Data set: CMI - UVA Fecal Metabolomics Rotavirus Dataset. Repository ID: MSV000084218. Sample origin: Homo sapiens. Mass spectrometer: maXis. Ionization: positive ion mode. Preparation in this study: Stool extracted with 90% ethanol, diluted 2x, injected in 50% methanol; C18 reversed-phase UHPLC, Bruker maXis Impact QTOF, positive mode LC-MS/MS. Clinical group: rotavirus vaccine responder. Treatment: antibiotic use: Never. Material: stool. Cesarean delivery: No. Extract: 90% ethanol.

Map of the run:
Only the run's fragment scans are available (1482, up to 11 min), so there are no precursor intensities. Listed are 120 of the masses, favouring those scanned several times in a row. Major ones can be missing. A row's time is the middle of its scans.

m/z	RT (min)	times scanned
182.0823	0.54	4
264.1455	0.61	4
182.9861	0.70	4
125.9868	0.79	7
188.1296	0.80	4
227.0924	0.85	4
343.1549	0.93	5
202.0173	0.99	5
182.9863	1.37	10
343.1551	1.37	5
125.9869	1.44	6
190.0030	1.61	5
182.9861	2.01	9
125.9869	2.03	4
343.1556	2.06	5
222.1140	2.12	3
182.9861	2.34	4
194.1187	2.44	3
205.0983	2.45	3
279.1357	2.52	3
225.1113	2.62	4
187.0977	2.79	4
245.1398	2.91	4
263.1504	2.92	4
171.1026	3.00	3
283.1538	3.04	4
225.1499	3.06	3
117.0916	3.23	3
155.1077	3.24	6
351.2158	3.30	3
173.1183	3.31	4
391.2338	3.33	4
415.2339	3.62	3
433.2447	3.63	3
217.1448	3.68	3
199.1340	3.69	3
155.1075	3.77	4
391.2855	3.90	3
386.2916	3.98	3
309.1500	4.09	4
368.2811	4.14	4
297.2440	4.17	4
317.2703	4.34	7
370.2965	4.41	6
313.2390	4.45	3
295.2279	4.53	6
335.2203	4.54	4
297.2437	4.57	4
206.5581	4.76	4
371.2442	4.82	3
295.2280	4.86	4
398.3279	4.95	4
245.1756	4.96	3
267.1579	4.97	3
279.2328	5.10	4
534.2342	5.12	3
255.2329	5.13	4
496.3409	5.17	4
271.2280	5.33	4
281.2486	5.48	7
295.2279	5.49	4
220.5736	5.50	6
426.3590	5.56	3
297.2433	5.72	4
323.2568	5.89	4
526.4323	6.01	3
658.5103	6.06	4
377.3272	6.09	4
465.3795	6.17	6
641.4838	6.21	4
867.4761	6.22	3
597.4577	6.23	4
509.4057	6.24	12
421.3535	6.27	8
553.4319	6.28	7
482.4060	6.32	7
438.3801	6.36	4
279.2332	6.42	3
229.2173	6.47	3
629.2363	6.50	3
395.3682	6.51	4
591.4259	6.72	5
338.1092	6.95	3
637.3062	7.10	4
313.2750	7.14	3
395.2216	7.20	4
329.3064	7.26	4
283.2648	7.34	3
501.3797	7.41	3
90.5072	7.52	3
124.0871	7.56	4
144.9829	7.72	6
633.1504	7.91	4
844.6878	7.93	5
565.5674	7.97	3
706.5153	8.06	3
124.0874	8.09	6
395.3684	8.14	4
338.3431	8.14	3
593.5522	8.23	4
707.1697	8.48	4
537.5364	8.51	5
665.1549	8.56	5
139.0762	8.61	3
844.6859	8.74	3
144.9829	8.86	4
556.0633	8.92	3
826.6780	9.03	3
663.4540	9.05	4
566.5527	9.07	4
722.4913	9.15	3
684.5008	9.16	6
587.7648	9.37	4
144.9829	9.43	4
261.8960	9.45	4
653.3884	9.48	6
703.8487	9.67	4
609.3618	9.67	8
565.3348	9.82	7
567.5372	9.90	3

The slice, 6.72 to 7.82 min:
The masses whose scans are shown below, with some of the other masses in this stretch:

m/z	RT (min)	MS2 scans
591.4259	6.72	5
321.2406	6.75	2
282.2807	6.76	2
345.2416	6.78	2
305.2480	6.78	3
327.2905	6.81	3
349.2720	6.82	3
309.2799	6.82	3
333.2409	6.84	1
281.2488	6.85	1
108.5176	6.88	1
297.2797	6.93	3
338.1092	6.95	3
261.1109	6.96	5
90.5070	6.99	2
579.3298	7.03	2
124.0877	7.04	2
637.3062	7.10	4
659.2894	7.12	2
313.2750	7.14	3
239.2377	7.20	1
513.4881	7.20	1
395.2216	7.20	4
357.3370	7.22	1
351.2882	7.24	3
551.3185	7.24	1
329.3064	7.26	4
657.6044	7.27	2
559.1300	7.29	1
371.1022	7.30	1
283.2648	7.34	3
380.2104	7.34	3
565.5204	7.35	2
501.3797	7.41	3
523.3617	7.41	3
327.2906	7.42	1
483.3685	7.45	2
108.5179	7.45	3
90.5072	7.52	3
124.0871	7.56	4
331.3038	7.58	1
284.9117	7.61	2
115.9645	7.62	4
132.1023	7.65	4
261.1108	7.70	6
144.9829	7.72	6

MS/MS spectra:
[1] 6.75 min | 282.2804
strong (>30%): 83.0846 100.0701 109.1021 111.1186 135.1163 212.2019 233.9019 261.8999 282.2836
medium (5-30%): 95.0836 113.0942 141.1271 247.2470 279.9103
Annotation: Low-mass fragments fit 109.1021 C8H13+, 83.0846 C6H11+. Formula: undetermined. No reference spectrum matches.

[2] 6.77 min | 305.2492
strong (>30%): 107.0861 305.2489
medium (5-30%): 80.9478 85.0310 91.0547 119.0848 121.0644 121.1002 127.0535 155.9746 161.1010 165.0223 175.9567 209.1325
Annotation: Composition C20H33O2+; not identified further.

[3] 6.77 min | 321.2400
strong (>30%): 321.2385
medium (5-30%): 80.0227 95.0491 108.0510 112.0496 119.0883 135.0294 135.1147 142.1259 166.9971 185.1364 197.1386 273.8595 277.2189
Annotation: Low-mass fragments fit 112.0496 C4H6N3O+. Formula: undetermined. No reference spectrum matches.

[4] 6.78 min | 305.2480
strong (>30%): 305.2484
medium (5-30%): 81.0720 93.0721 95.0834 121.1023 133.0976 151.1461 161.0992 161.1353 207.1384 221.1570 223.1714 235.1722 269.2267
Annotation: Neutral losses: 2 H2O to 269.2267. Assigned product ions: 269.2267 C20H29+, 207.1384 C13H19O2+, 121.1023 C9H13+. Composition C20H33O2+; not identified further.

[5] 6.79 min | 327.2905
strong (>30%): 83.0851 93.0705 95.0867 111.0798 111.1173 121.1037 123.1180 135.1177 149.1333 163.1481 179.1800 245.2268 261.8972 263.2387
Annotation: Assigned product ions: 263.2387 C18H31O+, 245.2268 C18H29+, 83.0851 C6H11+. A weak lead: FA 18:1;O ethyl ester, C20H38O3, [M+H]+.

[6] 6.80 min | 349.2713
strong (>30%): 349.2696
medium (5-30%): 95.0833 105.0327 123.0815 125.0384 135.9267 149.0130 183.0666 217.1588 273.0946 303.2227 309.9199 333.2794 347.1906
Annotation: Comes out with scan 5, and the two masses fit one molecule, C20H38O3, as [M+H]+ there and [M+Na]+ here. The ion is then C20H38NaO3+.

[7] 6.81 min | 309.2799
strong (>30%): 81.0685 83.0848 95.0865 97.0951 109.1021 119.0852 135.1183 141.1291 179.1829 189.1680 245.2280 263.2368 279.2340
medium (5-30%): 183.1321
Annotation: Neutral losses: C2H6O to 263.2368. Fragments: 245.2280 C18H29+, 109.1021 C8H13+, 95.0865 C7H11+, 83.0848 C6H11+. C20H37O2+; most likely C20H36O2 as [M+H]+. No structure assigned.

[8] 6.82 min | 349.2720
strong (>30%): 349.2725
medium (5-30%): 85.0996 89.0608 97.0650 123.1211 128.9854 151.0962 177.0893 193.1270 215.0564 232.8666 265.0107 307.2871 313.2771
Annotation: Comes out with scan 5, and the two masses fit one molecule, C20H38O3, as [M+H]+ there and [M+Na]+ here. So this ion is probably C20H38NaO3+.

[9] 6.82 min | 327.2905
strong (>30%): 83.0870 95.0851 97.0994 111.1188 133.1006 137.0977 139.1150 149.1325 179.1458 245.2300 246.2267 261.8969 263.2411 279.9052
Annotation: Fragments: 149.1325 C11H17+, 137.0977 C9H13O+, 95.0851 C7H11+, 83.0870 C6H11+. Tentative composition C20H39O3+. Much of the strong signal is not assigned to this ion.

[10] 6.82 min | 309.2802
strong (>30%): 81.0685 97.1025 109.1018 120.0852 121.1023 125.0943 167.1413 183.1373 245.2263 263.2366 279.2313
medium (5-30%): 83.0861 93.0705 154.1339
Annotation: Neutral losses: C2H6O to 263.2366. Assigned product ions: 279.2313 C18H31O2+, 263.2366 C18H31O+, 245.2263 C18H29+, 97.1025 C7H13+. Composition C20H37O2+; not identified further.

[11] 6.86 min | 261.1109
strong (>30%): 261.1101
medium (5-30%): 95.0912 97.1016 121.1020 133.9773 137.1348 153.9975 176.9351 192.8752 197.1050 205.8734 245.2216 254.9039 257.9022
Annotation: Tentative composition C13H18NaO4+. A better scan would help confirm this.

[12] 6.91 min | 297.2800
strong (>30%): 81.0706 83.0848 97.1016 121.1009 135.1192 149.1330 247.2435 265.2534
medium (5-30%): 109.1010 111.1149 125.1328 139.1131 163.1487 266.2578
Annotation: Neutral losses: CH4O to 265.2534. Assigned ions: 265.2534 C18H33O+, 247.2435 C18H31+, 121.1009 C9H13+, 97.1016 C7H13+, 83.0848 C6H11+, 81.0706 C6H9+. C19H37O2+; most likely C19H36O2 as [M+H]+. No structure assigned. Class: Fatty Acyls.

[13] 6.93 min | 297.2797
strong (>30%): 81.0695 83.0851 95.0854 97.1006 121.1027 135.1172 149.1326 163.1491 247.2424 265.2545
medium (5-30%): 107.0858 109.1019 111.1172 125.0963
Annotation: Neutral losses: CH4O to 265.2545. Peaks explained: 265.2545 C18H33O+, 247.2424 C18H31+, 135.1172 C10H15+. C19H37O2+; most likely C19H36O2 as [M+H]+. No structure assigned. Class: Fatty Acyls.

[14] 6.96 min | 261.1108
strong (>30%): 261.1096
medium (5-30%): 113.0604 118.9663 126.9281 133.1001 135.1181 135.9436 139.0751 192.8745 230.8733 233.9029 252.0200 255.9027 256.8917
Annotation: Tentative composition C13H18NaO4+. A better scan would help confirm this.

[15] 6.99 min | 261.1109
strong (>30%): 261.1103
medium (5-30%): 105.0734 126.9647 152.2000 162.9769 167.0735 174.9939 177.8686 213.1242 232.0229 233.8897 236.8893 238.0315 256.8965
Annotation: Tentative composition C13H18NaO4+. A better scan would help confirm this.

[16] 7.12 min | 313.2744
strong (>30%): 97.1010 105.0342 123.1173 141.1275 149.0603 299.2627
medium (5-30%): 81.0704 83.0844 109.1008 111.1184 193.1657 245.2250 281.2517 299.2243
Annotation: Fragments: 141.1275 C9H17O+, 123.1173 C9H15+, 97.1010 C7H13+. Tentative composition C19H37O3+.

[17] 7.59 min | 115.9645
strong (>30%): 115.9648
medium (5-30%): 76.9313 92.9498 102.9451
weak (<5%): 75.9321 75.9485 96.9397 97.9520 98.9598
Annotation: Reads as inorganic or metal-containing ion.

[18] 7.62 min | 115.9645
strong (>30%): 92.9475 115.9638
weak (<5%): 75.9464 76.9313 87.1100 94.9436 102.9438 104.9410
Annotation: Reads as inorganic or metal-containing ion.

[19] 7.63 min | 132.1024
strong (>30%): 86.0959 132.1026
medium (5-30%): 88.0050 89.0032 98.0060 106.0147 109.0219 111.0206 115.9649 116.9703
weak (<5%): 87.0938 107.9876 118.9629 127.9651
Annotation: Neutral losses: CH2O2 to 86.0959. [M+H]+ of C6H13NO2; a weak lead is Leucine, CC(C)CC(N)C(=O)O or something close to it.

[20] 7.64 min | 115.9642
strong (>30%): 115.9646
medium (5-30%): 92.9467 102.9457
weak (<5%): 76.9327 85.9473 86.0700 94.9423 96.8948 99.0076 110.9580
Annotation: Reads as inorganic or metal-containing ion.

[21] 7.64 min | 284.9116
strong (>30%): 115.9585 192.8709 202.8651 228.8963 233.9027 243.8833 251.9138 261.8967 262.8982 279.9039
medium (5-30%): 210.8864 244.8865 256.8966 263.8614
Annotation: Reads as inorganic or metal-containing ion. A better scan would help confirm this.

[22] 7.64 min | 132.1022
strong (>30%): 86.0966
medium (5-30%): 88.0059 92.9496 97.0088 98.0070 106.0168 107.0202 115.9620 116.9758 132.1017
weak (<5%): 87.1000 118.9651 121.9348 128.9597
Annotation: Neutral losses: CH2O2 to 86.0966. [M+H]+ of C6H13NO2; a weak lead is Leucine, CC(C)CC(N)C(=O)O or something close to it. Class: Carboxylic acids and derivatives.

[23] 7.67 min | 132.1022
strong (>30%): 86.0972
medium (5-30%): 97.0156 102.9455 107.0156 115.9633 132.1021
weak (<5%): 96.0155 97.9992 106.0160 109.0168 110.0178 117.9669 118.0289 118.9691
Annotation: Neutral losses: CH2O2 to 86.0972. [M+H]+ of C6H13NO2; a weak lead is Leucine, CC(C)CC(N)C(=O)O or something close to it. Class: Carboxylic acids and derivatives.

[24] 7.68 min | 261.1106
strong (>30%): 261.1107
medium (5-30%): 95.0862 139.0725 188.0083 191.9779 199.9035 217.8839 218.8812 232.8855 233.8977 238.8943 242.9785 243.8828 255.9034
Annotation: Low-mass fragments fit 95.0862 C7H11+. Formula: undetermined. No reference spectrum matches.

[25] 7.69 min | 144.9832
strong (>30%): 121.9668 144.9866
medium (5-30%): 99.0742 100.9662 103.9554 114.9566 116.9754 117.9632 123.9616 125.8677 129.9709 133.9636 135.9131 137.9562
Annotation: Tentative composition C2H7ClO3P+. A better scan would help confirm this. Much of the strong signal is not assigned to this ion.

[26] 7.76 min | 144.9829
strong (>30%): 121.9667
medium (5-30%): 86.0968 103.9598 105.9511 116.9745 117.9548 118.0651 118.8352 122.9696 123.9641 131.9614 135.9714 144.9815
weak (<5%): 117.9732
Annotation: Reads as inorganic or metal-containing ion.

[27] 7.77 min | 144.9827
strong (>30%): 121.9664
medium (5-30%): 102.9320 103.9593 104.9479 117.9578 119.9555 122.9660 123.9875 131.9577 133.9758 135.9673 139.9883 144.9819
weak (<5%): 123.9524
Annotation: Reads as inorganic or metal-containing ion.

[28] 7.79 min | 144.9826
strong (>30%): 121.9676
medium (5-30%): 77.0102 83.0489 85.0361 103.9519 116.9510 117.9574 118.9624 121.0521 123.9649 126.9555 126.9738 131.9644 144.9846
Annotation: Reads as inorganic or metal-containing ion.

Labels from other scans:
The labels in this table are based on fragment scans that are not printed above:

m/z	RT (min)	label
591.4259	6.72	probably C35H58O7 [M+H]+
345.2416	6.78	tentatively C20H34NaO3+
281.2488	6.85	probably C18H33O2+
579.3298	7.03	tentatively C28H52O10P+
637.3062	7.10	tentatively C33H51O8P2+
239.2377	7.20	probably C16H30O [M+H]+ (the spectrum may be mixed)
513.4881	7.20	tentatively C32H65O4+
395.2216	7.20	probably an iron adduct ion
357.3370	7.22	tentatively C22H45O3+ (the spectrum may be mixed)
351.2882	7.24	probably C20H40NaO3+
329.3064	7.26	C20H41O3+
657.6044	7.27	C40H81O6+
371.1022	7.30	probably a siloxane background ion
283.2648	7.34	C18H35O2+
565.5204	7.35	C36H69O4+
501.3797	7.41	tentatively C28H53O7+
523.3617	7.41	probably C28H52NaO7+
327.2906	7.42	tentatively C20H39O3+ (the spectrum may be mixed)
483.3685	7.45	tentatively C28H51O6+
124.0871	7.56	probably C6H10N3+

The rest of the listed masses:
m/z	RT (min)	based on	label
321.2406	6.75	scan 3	unlabelled
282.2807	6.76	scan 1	unlabelled
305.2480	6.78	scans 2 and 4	probably C20H33O2+
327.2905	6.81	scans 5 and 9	tentatively FA 18:1;O ethyl ester, C20H38O3 [M+H]+
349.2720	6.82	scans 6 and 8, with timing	probably [M+Na]+ of the molecule that gives 327.2905 (tentatively FA 18:1;O ethyl ester)
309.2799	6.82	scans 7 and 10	probably C20H36O2 [M+H]+
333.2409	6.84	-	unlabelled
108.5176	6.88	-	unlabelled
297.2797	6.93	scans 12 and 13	probably C19H36O2 [M+H]+
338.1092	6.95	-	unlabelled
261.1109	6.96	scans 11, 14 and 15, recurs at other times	tentatively C13H18NaO4+ (perhaps background, or a peak's tail)
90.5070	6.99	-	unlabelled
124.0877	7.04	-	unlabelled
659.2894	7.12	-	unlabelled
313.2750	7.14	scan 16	tentatively C19H37O3+
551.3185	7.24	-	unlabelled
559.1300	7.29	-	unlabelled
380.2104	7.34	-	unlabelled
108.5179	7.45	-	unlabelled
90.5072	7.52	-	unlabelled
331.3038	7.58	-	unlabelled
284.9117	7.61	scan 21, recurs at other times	probably an inorganic or metal-containing ion (perhaps background, or a peak's tail)
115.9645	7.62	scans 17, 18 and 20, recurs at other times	probably an inorganic or metal-containing ion (perhaps background, or a peak's tail)
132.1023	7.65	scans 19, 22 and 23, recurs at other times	tentatively Leucine or an isomer, C6H13NO2 [M+H]+ (perhaps background, or a peak's tail)
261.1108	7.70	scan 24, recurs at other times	unlabelled (perhaps background, or a peak's tail)
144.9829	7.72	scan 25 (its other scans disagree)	tentatively C2H7ClO3P+ (the spectrum may be mixed)

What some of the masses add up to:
- At 6.81 min, 2 masses probably come from one molecule, tentatively FA 18:1;O ethyl ester (C20H38O3): 327.2905 [M+H]+ and 349.2720 [M+Na]+.